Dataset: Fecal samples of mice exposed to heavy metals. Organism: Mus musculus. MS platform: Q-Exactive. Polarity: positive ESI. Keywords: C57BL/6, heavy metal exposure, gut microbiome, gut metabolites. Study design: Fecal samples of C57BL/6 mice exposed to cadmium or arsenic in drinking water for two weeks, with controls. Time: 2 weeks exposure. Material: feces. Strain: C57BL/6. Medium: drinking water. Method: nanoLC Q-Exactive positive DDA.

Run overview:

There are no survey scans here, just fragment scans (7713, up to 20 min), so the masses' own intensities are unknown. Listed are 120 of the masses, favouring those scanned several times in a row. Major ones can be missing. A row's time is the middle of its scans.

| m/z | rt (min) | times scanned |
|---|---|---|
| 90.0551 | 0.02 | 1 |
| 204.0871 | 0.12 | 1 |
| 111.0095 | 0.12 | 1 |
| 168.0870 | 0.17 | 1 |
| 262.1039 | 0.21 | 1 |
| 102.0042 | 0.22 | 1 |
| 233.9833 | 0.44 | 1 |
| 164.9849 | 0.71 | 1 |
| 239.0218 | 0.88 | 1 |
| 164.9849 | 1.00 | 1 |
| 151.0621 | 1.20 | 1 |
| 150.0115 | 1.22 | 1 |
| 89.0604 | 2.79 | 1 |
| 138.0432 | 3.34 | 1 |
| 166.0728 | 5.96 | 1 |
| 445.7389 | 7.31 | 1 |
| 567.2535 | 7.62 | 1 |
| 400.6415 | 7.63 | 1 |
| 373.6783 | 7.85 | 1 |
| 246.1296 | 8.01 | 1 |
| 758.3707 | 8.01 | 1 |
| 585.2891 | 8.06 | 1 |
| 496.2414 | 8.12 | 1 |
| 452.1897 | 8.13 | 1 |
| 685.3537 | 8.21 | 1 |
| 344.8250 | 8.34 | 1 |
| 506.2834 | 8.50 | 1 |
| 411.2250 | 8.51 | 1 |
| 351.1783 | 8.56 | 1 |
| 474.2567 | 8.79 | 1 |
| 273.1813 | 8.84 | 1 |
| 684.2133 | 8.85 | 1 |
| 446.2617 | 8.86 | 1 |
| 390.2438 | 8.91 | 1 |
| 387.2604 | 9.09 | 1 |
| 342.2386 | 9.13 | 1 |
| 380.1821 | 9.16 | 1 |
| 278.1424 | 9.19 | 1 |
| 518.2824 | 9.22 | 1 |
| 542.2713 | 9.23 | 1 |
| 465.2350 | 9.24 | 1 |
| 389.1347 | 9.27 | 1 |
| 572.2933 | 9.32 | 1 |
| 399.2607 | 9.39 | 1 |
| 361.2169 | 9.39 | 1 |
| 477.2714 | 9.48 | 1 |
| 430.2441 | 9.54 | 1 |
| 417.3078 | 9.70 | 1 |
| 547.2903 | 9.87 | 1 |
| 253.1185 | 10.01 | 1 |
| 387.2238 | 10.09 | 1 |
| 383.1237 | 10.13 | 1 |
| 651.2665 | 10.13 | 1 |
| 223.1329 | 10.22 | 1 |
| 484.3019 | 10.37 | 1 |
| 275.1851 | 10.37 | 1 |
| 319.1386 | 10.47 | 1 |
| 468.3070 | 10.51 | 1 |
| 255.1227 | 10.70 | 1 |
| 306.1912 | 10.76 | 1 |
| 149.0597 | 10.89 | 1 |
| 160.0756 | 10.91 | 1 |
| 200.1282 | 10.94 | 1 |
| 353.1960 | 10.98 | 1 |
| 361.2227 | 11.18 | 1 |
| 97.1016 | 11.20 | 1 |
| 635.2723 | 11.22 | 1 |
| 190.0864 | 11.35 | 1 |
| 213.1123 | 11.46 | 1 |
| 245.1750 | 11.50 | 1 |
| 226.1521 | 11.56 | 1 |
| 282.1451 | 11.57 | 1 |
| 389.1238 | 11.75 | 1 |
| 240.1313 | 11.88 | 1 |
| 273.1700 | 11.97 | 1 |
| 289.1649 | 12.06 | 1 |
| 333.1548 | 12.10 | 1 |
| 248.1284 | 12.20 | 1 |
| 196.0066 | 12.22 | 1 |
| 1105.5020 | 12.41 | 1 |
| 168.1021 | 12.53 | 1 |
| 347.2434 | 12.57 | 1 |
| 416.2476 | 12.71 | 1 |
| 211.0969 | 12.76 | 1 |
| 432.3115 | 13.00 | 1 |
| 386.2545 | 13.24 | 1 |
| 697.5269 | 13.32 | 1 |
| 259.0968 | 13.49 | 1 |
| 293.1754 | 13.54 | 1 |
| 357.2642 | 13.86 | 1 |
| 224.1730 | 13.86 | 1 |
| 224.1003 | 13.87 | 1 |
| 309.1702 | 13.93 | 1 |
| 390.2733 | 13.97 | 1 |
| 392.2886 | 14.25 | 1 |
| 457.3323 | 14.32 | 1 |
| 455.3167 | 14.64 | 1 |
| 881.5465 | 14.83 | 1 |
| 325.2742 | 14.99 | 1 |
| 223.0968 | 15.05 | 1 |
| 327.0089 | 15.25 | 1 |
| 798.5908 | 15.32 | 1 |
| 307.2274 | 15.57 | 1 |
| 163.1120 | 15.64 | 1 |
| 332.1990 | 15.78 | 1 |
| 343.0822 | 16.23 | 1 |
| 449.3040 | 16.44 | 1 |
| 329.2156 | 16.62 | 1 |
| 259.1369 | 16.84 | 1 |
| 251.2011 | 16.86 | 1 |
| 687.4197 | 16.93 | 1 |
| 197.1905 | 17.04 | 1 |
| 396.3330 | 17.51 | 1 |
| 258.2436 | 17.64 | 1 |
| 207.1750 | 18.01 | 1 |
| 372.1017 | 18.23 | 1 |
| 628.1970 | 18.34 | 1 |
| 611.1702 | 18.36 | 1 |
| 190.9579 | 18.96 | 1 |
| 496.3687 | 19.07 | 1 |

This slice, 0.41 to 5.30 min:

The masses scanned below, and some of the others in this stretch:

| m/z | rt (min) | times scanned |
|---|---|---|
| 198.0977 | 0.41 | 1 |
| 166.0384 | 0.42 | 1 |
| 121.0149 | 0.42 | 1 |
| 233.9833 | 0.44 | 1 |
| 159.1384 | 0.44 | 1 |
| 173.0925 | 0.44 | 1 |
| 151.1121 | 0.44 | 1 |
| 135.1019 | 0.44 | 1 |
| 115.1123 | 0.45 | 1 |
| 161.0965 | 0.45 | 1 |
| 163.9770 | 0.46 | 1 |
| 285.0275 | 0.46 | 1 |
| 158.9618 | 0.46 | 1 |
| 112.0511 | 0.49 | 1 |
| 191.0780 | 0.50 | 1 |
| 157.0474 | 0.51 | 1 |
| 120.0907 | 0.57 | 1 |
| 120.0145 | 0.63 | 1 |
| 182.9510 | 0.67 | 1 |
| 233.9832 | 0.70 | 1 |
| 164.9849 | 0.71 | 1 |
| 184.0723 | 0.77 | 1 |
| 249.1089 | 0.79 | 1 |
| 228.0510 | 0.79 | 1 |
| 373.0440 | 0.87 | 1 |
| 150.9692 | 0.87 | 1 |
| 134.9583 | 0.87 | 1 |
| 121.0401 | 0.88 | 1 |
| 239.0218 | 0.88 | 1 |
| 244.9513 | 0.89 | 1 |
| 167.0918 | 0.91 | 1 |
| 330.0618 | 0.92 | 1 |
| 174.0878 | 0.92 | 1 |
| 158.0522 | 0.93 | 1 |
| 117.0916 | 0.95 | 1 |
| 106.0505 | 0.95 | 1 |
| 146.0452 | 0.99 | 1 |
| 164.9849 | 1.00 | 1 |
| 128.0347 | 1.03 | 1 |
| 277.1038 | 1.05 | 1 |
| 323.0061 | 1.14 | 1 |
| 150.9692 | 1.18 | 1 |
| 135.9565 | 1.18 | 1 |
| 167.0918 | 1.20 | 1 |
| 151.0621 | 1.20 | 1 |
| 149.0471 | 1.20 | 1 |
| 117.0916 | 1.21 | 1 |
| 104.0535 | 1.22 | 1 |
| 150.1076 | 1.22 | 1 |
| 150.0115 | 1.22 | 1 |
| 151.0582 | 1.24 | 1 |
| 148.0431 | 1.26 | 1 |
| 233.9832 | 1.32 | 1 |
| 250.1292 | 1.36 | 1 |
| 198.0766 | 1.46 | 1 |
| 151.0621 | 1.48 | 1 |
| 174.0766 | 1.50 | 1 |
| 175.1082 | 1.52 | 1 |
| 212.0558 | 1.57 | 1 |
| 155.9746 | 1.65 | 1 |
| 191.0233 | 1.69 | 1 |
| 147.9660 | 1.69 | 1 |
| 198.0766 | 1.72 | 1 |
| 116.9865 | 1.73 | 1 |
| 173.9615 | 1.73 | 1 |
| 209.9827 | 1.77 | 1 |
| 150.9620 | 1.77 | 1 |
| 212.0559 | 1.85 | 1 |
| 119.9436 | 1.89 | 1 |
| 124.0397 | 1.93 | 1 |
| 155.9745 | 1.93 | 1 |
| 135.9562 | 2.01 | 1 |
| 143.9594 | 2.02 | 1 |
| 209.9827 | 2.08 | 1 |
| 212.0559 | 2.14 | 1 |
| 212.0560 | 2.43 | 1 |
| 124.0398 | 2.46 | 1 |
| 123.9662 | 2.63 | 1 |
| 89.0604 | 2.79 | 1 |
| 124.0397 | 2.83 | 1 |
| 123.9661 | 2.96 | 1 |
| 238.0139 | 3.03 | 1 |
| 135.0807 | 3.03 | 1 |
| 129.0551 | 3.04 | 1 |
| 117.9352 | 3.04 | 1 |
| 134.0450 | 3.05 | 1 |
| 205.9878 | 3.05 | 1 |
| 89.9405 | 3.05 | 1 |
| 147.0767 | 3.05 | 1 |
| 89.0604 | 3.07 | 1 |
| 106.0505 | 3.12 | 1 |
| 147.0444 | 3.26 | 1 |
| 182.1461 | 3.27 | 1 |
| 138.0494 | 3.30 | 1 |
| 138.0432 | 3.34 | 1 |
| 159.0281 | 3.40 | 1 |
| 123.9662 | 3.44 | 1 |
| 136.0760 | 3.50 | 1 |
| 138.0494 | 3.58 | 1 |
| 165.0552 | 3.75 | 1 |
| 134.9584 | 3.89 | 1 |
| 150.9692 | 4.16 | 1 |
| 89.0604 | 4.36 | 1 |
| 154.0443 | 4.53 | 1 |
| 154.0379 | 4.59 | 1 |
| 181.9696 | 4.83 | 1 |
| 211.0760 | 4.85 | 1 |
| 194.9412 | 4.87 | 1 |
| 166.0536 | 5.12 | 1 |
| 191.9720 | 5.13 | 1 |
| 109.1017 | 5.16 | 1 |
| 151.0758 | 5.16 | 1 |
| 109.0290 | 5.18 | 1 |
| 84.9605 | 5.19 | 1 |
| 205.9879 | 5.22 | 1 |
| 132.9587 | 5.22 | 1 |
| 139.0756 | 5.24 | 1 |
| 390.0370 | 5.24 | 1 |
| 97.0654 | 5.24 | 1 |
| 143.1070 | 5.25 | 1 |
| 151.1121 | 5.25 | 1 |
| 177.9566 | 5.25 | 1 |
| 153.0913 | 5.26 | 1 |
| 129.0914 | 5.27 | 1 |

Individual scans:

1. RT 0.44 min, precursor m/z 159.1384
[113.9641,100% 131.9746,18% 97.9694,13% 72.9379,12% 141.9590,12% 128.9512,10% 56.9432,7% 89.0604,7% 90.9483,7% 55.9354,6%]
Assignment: Ion C9H19O2+, likely [M+H]+ of C9H18O2; structure open. Much of the strong signal is not assigned to this ion.

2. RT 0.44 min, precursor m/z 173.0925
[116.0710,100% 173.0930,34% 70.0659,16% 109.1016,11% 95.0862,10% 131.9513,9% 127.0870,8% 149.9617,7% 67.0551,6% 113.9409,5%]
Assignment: Tentatively Glycyl-L-proline, NCC(=O)N1CCCC1C(=O)O or a related isomer (C7H12N2O3, [M+H]+). Estimated probability 0.65. Class: Carboxylic acids and derivatives.
Annotated peaks:
  173.0930 C7H13N2O3+ precursor
  127.0870 C6H11N2O+ (loss of CH2O2)
  116.0710 C5H10NO2+ (loss of C2H3NO)
  70.0659 C4H8N+
  67.0551 C5H7+

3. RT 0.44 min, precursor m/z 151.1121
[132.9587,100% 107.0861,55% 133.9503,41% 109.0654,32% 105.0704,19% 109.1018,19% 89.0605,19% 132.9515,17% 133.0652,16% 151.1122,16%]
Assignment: Composition C10H15O+; not identified further.

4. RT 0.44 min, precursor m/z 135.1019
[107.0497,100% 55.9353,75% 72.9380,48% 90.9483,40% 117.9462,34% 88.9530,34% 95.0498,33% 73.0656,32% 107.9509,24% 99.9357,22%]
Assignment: Ion C6H15O3+, likely [M+H]+ of C6H14O3; structure open. Much of the strong signal is not assigned to this ion.

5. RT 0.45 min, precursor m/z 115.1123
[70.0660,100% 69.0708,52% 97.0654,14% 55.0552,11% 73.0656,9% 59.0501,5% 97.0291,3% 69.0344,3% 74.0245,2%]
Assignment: Precursor loses C2H6O to 69.0708. By mass alone: 73.0656 C4H9O+, 70.0660 C4H8N+, 69.0708 C5H9+, 55.0552 C4H7+. Commonly read as 70.0660 (proline immonium), though other structures fit.

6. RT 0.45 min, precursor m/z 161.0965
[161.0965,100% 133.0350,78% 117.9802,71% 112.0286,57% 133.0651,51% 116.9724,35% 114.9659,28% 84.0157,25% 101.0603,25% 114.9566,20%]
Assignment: Tentative composition C11H13O+. Much of the strong signal is not assigned to this ion.

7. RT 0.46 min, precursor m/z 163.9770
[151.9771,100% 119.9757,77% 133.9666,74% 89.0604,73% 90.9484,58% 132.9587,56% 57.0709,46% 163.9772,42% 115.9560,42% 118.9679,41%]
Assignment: Reads as inorganic or metal-containing ion. Estimated probability 0.80.

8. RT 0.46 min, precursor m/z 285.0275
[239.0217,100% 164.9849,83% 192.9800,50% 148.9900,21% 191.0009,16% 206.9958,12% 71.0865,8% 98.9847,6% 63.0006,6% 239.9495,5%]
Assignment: Probably not a sample metabolite as such: iron adduct ion, FeC7H17O8+. Estimated probability 0.75.

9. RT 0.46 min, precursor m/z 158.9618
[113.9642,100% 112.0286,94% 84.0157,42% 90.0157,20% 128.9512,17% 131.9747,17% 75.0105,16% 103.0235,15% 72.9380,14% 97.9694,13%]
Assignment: Reads as salt cluster ion. Estimated probability 0.95.

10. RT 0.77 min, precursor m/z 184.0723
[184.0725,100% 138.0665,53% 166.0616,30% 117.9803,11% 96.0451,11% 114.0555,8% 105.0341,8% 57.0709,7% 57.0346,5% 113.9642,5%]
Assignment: Ion C7H10N3O3+, likely [M+H]+ of C7H9N3O3; structure open. Estimated probability 0.98. Class: Diazines.
Chance of each structure for C7H9N3O3 [M+H]+:
  0.43 Cc1nc(N)[nH]c(=O)c1CC(=O)O
  0.57 something else
Annotated peaks:
  184.0725 C7H10N3O3+ precursor
  166.0616 C7H8N3O2+ (loss of H2O)
  138.0665 C6H8N3O+ (loss of CH2O2)
  114.0555 C5H8NO2+ (loss of C2H2N2O)
  96.0451 C5H6NO+ (loss of C2H4N2O2)
  57.0709 C4H9+
  57.0346 C3H5O+

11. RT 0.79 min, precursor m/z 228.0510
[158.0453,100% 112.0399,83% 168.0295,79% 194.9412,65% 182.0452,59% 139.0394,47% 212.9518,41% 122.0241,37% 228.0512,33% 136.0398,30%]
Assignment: Composition C9H10NO6+; not identified further. Estimated probability 0.99.
Annotated peaks:
  228.0512 C9H10NO6+ precursor
  182.0452 C8H8NO4+ (loss of CH2O2)
  168.0295 C7H6NO4+ (loss of C2H4O2)
  158.0453 C6H8NO4+ (loss of C3H2O2)
  139.0394 C7H7O3+ (loss of C2H3NO3)
  136.0398 C7H6NO2+ (loss of C2H4O4)
  122.0241 C6H4NO2+
  112.0399 C5H6NO2+

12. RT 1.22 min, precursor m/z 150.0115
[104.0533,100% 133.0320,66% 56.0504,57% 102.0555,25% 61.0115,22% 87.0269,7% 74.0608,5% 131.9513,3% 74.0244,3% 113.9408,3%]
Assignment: No confident match or formula.

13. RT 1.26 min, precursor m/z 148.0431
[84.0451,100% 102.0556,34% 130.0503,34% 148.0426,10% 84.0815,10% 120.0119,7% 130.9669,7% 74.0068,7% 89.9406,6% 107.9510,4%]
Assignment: Composition C5H10NO2S+; not identified further. Estimated probability 1.00. Class: Carboxylic acids and derivatives.
Annotated peaks:
  148.0426 C5H10NO2S+ precursor
  120.0119 C3H6NO2S+ (loss of C2H4)
  102.0556 C4H8NO2+ (loss of CH2S)
  84.0815 C5H10N+ (loss of O2S)
  84.0451 C4H6NO+ (loss of CH4OS)
  74.0068 C2H4NS+ (loss of C3H6O2)

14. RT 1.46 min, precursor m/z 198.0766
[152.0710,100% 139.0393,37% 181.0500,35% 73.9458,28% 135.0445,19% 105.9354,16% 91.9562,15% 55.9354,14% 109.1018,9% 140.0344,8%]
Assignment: Ion C9H12NO4+, likely [M+H]+ of C9H11NO4; structure open. Estimated probability 0.94.
Chance of each structure for C9H11NO4 [M+H]+:
  0.12 dopa, NC(Cc1ccc(O)c(O)c1)C(=O)O
  0.88 something else
Annotated peaks:
  181.0500 C9H9O4+ (loss of NH3)
  152.0710 C8H10NO2+ (loss of CH2O2)
  140.0344 C6H6NO3+ (loss of C3H6O)
  139.0393 C7H7O3+ (loss of C2H5NO)
  135.0445 C8H7O2+ (loss of CH5NO2)

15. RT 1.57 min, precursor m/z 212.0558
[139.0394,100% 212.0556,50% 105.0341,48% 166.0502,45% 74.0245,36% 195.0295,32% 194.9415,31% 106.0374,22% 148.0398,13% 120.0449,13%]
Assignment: Ion C9H10NO5+, likely [M+H]+ of C9H9NO5; structure open. Estimated probability 0.98.
Chance of each structure for C9H9NO5 [M+H]+:
  0.32 Topaquinone, NC(CC1=CC(=O)C(=O)C=C1O)C(=O)O
  0.04 NC(CC1=CC(=O)C=C(O)C1=O)C(=O)O
  0.64 something else
Annotated peaks:
  212.0556 C9H10NO5+ precursor
  195.0295 C9H7O5+ (loss of NH3)
  166.0502 C8H8NO3+ (loss of CH2O2)
  148.0398 C8H6NO2+ (loss of CH2O2 + H2O)
  139.0394 C7H7O3+ (loss of C2H3NO2)
  120.0449 C7H6NO+ (loss of C2H4O4)
  105.0341 C7H5O+
  74.0245 C2H4NO2+

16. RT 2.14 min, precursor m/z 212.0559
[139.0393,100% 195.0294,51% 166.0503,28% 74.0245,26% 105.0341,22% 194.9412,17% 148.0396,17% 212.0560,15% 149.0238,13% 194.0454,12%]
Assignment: Ion C9H10NO5+, likely [M+H]+ of C9H9NO5; structure open. Estimated probability 0.98.
Chance of each structure for C9H9NO5 [M+H]+:
  0.32 Topaquinone, NC(CC1=CC(=O)C(=O)C=C1O)C(=O)O
  0.04 NC(CC1=CC(=O)C=C(O)C1=O)C(=O)O
  0.64 something else
Annotated peaks:
  212.0560 C9H10NO5+ precursor
  195.0294 C9H7O5+ (loss of NH3)
  194.0454 C9H8NO4+ (loss of H2O)
  166.0503 C8H8NO3+ (loss of CH2O2)
  149.0238 C8H5O3+ (loss of CH5NO2)
  148.0396 C8H6NO2+ (loss of CH2O2 + H2O)
  139.0393 C7H7O3+ (loss of C2H3NO2)
  105.0341 C7H5O+
  74.0245 C2H4NO2+

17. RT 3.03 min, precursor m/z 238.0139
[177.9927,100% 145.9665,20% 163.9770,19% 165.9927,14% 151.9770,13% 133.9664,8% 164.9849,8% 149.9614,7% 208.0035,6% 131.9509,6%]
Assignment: Reads as inorganic or metal-containing ion. Estimated probability 0.80.

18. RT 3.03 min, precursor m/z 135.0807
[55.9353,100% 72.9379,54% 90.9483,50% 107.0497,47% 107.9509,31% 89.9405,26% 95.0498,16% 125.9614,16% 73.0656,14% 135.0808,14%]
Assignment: Tentative composition C9H11O+. The call may need more than this one scan. Much of the strong signal is not assigned to this ion.

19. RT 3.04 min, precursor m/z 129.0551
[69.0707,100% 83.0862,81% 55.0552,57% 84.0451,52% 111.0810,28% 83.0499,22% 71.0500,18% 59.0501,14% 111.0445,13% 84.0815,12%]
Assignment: Precursor loses H2O to 111.0445, CH2O2 to 83.0499, C2H2O3 to 55.0552. By mass alone: 111.0445 C6H7O2+, 84.0451 C4H6NO+, 83.0499 C5H7O+, 71.0500 C4H7O+, 69.0707 C5H9+, 59.0501 C3H7O+, 55.0552 C4H7+. Commonly read as 84.0451 (glutamate or glutamine fragment), though other structures fit.

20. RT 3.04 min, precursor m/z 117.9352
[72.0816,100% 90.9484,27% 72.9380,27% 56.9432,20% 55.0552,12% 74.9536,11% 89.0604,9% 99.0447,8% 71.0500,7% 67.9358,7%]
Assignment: No annotation.

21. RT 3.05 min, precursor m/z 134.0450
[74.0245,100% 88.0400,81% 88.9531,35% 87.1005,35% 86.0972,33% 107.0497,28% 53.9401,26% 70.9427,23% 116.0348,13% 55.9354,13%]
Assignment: Tentatively Aspartic acid, NC(CC(=O)O)C(=O)O or a related isomer (C4H7NO4, [M+H]+). Much of the strong signal is not assigned to this ion.

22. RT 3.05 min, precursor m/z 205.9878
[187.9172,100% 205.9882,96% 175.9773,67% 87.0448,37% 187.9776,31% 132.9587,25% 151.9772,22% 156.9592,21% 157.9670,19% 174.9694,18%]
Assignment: Reads as inorganic or metal-containing ion. Estimated probability 0.80.

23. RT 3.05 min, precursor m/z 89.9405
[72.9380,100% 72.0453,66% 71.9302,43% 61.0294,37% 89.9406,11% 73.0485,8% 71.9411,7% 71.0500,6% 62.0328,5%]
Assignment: Precursor loses H2O to 71.9302.

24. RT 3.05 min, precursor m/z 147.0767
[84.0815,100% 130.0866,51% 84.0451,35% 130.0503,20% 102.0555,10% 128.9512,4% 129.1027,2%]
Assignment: Composition C5H11N2O3+; not identified further.

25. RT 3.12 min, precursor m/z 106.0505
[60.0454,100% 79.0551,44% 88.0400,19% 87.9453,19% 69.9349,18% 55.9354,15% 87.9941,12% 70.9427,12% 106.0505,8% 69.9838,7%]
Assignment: Tentative composition C3H8NO3+. The call may need more than this one scan.

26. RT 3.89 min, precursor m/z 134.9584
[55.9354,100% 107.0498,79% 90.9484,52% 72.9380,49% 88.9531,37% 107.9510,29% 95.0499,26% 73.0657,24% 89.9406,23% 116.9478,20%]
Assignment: Reads as inorganic or metal-containing ion. Estimated probability 0.80.

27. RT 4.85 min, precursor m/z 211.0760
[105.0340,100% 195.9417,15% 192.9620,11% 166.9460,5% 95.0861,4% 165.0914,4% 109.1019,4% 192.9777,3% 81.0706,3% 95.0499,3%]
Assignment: Composition C14H11O2+; not identified further. Estimated probability 0.93.
Chance of each structure for C14H10O2 [M+H]+:
  0.26 Benzil, O=C(C(=O)c1ccccc1)c1ccccc1
  0.74 something else
Annotated peaks:
  105.0340 C7H5O+

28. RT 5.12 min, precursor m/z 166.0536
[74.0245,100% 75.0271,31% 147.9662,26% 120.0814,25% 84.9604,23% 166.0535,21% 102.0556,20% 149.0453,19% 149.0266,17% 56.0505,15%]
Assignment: Likely Methionine sulfoxide, C[S+]([O-])CCC(N)C(=O)O or a close isomer (C5H11NO3S, [M+H]+).

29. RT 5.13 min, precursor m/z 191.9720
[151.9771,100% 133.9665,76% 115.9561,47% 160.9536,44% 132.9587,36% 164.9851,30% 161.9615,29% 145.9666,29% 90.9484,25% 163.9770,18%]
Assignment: Reads as inorganic or metal-containing ion. Estimated probability 0.80.

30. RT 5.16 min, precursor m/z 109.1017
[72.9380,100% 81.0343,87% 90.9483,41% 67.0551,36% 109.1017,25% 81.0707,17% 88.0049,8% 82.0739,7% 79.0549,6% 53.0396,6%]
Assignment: Tentative composition C8H13+. The call may need more than this one scan. Much of the strong signal is not assigned to this ion.

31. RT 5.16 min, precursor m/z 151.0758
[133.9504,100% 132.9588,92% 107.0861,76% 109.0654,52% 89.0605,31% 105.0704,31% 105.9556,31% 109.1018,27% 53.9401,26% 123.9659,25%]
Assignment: Ion C9H11O2+, likely [M+H]+ of C9H10O2; structure open.

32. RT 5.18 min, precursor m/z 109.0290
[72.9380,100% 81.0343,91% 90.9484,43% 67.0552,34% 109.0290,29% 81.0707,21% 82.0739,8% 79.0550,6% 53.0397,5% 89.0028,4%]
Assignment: Composition C6H5O2+; not identified further. Much of the strong signal is not assigned to this ion.

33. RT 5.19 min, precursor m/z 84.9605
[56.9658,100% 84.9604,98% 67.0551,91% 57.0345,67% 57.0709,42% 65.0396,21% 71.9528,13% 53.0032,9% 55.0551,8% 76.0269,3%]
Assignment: Precursor loses CO to 56.9658.

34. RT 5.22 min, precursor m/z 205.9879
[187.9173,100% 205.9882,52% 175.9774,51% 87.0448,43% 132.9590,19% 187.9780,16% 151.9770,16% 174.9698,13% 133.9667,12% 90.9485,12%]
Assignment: Reads as inorganic or metal-containing ion. Estimated probability 0.80.

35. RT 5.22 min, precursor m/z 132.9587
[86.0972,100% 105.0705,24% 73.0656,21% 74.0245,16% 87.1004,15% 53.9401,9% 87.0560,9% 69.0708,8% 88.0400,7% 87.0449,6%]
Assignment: No annotation.

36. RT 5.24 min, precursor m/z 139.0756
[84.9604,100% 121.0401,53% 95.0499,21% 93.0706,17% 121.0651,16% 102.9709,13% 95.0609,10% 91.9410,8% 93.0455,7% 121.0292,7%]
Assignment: Ion C8H11O2+, likely [M+H]+ of C8H10O2; structure open. Much of the strong signal is not assigned to this ion.

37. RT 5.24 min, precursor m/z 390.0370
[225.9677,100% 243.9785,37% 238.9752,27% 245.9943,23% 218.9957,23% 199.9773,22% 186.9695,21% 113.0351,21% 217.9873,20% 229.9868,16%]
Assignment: Reads as inorganic or metal-containing ion. Estimated probability 0.65.

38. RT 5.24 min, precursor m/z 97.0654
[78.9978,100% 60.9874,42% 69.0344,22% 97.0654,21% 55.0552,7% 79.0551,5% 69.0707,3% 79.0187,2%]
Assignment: Tentative composition C6H9O+. The call may need more than this one scan.

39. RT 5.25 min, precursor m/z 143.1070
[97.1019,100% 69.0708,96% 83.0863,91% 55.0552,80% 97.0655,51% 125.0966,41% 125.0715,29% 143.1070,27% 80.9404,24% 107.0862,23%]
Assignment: Ion C8H15O2+, likely [M+H]+ of C8H14O2; structure open. Estimated probability 0.84.
Annotated peaks:
  143.1070 C8H15O2+ precursor
  125.0966 C8H13O+ (loss of H2O)
  107.0862 C8H11+ (loss of 2 H2O)
  97.1019 C7H13+ (loss of CH2O2)
  97.0655 C6H9O+ (loss of C2H6O)
  83.0863 C6H11+ (loss of C2H4O2)
  69.0708 C5H9+ (loss of C3H6O2)
  55.0552 C4H7+ (loss of C4H8O2)

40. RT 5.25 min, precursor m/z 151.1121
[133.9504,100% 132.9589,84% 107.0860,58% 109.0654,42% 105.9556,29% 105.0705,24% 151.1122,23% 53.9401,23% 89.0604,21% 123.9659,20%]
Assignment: Composition C10H15O+; not identified further. Much of the strong signal is not assigned to this ion.

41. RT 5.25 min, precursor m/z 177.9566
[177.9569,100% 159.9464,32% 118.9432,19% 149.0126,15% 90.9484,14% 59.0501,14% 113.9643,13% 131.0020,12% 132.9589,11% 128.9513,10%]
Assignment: Reads as inorganic or metal-containing ion. Estimated probability 0.80.

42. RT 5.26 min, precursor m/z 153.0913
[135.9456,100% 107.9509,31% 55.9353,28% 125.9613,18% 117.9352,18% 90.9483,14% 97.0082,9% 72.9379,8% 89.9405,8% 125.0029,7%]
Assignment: Composition C9H13O2+; not identified further. This ion alone may not settle the call. Much of the strong signal is not assigned to this ion.

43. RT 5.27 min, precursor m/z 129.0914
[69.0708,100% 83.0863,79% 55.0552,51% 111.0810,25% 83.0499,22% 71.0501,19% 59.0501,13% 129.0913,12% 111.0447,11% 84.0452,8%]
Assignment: Ion C7H13O2+, likely [M+H]+ of C7H12O2; structure open. Estimated probability 0.90.
Annotated peaks:
  129.0913 C7H13O2+ precursor
  111.0810 C7H11O+ (loss of H2O)
  83.0863 C6H11+ (loss of CH2O2)
  83.0499 C5H7O+ (loss of C2H6O)
  71.0501 C4H7O+ (loss of C3H6O)
  69.0708 C5H9+ (loss of C2H4O2)
  59.0501 C3H7O+ (loss of C4H6O)
  55.0552 C4H7+ (loss of C3H6O2)

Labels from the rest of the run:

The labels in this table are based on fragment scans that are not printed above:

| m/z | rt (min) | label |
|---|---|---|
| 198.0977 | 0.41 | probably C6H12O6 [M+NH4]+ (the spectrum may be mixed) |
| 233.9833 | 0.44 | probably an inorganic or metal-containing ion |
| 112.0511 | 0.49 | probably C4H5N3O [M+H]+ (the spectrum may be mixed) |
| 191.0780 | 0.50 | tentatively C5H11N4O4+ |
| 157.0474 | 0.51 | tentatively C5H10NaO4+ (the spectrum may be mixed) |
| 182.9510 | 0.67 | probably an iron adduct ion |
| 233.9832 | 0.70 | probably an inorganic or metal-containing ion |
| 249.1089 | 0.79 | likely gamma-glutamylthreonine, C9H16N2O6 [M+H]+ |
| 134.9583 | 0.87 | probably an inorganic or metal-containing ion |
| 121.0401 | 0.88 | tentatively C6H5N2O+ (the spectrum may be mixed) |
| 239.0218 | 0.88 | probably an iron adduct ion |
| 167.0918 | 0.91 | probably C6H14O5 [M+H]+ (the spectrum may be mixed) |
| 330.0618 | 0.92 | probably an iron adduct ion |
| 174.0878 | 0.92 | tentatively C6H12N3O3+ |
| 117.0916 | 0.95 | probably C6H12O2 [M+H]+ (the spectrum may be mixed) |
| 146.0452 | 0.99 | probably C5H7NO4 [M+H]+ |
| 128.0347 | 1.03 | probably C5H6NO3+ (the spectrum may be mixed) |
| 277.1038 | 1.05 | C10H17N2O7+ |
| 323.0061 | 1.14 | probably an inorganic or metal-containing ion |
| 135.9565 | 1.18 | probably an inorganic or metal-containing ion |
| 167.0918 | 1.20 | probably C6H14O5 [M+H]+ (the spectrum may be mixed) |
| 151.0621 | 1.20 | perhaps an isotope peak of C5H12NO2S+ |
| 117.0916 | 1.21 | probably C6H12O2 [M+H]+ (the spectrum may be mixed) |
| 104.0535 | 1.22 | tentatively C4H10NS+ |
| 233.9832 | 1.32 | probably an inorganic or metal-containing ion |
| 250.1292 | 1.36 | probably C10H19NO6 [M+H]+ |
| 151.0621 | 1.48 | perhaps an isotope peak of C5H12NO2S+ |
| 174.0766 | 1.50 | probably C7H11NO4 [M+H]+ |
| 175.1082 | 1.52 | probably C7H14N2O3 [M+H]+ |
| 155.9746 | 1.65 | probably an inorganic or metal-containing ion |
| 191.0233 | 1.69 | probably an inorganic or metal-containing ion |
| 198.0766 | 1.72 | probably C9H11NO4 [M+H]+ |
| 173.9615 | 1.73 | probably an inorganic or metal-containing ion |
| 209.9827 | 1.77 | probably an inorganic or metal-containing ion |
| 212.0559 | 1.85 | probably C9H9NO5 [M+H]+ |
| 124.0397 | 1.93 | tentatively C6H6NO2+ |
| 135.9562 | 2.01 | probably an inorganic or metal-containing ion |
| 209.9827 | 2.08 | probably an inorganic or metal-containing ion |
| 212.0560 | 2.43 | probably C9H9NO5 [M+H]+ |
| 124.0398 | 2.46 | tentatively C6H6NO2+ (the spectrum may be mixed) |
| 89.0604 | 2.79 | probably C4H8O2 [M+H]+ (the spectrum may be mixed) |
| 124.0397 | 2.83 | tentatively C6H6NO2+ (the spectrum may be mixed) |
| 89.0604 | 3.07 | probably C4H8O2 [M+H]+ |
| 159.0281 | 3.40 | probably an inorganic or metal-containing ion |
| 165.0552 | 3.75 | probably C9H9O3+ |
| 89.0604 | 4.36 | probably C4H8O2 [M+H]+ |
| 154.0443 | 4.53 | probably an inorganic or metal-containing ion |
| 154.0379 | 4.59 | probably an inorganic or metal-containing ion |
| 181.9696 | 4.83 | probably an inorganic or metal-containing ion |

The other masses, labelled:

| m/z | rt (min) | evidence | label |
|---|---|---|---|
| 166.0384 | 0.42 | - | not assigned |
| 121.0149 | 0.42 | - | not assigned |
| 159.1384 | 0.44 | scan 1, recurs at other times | probably C9H18O2 [M+H]+ (the spectrum may be mixed) (perhaps background, or a peak's tail) |
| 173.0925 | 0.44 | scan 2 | tentatively Glycyl-L-proline or an isomer, C7H12N2O3 [M+H]+ |
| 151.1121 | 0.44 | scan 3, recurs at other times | probably C10H15O+ (perhaps background, or a peak's tail) |
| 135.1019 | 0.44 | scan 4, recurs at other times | probably C6H14O3 [M+H]+ (the spectrum may be mixed) (perhaps background, or a peak's tail) |
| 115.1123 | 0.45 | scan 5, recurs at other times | not assigned (perhaps background, or a peak's tail) |
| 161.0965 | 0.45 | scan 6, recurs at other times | tentatively C11H13O+ (the spectrum may be mixed) (perhaps background, or a peak's tail) |
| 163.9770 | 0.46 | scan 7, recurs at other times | probably an inorganic or metal-containing ion (perhaps background, or a peak's tail) |
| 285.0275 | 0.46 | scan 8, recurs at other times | probably an iron adduct ion (perhaps background, or a peak's tail) |
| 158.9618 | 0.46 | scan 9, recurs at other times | probably a salt cluster ion (perhaps background, or a peak's tail) |
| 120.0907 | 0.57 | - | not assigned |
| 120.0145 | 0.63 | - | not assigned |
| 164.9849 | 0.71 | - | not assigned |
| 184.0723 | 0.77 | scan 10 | probably C7H9N3O3 [M+H]+ |
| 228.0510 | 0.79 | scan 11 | C9H10NO6+ |
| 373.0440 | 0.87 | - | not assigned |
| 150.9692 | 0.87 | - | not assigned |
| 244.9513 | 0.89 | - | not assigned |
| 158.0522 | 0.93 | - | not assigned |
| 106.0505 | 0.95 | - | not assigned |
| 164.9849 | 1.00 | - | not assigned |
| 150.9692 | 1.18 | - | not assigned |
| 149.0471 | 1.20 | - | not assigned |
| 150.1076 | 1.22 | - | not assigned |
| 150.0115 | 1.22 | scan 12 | not assigned |
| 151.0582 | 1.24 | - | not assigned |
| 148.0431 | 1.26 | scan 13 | C5H10NO2S+ |
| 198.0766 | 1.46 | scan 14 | probably C9H11NO4 [M+H]+ |
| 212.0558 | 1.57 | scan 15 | probably C9H9NO5 [M+H]+ |
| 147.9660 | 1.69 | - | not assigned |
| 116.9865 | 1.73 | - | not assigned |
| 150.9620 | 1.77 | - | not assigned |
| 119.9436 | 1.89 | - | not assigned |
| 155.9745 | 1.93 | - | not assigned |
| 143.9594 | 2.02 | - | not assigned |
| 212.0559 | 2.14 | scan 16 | probably C9H9NO5 [M+H]+ |
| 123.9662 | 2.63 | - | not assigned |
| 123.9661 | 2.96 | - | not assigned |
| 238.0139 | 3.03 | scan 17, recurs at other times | probably an inorganic or metal-containing ion (perhaps background, or a peak's tail) |
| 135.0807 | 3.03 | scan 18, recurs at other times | tentatively C9H11O+ (the spectrum may be mixed) (perhaps background, or a peak's tail) |
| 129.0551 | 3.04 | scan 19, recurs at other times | not assigned (perhaps background, or a peak's tail) |
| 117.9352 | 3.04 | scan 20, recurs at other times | not assigned (perhaps background, or a peak's tail) |
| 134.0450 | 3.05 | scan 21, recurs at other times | tentatively Aspartic acid or an isomer, C4H7NO4 [M+H]+ (the spectrum may be mixed) (perhaps background, or a peak's tail) |
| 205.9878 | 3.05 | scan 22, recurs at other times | probably an inorganic or metal-containing ion (perhaps background, or a peak's tail) |
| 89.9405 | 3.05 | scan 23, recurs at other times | not assigned (perhaps background, or a peak's tail) |
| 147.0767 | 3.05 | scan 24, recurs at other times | probably C5H11N2O3+ (perhaps background, or a peak's tail) |
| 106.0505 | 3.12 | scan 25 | tentatively C3H8NO3+ |
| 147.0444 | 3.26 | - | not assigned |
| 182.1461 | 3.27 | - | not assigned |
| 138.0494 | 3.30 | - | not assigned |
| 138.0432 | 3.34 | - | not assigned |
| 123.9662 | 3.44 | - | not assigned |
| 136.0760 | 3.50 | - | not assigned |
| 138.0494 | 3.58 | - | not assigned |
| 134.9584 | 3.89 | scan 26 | probably an inorganic or metal-containing ion |
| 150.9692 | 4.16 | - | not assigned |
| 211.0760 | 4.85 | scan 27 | C14H11O2+ |
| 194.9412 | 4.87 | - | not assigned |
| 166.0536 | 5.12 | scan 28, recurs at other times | likely Methionine sulfoxide or an isomer, C5H11NO3S [M+H]+ (perhaps background, or a peak's tail) |
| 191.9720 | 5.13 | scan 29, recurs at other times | probably an inorganic or metal-containing ion (perhaps background, or a peak's tail) |
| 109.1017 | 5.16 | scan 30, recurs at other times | tentatively C8H13+ (the spectrum may be mixed) (perhaps background, or a peak's tail) |
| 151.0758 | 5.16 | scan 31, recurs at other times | probably C9H10O2 [M+H]+ (perhaps background, or a peak's tail) |
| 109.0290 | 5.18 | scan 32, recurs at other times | probably C6H5O2+ (the spectrum may be mixed) (perhaps background, or a peak's tail) |
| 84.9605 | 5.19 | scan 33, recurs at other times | not assigned (perhaps background, or a peak's tail) |
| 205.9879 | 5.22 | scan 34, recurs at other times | probably an inorganic or metal-containing ion (perhaps background, or a peak's tail) |
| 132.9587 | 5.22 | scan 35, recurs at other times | not assigned (perhaps background, or a peak's tail) |
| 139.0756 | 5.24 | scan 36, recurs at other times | probably C8H10O2 [M+H]+ (the spectrum may be mixed) (perhaps background, or a peak's tail) |
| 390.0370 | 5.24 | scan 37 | probably an inorganic or metal-containing ion |
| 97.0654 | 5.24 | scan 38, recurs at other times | tentatively C6H9O+ (perhaps background, or a peak's tail) |
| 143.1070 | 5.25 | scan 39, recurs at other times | probably C8H14O2 [M+H]+ (perhaps background, or a peak's tail) |
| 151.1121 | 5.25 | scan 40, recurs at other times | probably C10H15O+ (the spectrum may be mixed) (perhaps background, or a peak's tail) |
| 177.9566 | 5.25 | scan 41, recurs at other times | probably an inorganic or metal-containing ion (perhaps background, or a peak's tail) |
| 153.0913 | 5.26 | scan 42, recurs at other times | probably C9H13O2+ (the spectrum may be mixed) (perhaps background, or a peak's tail) |
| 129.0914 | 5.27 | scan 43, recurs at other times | probably C7H12O2 [M+H]+ (perhaps background, or a peak's tail) |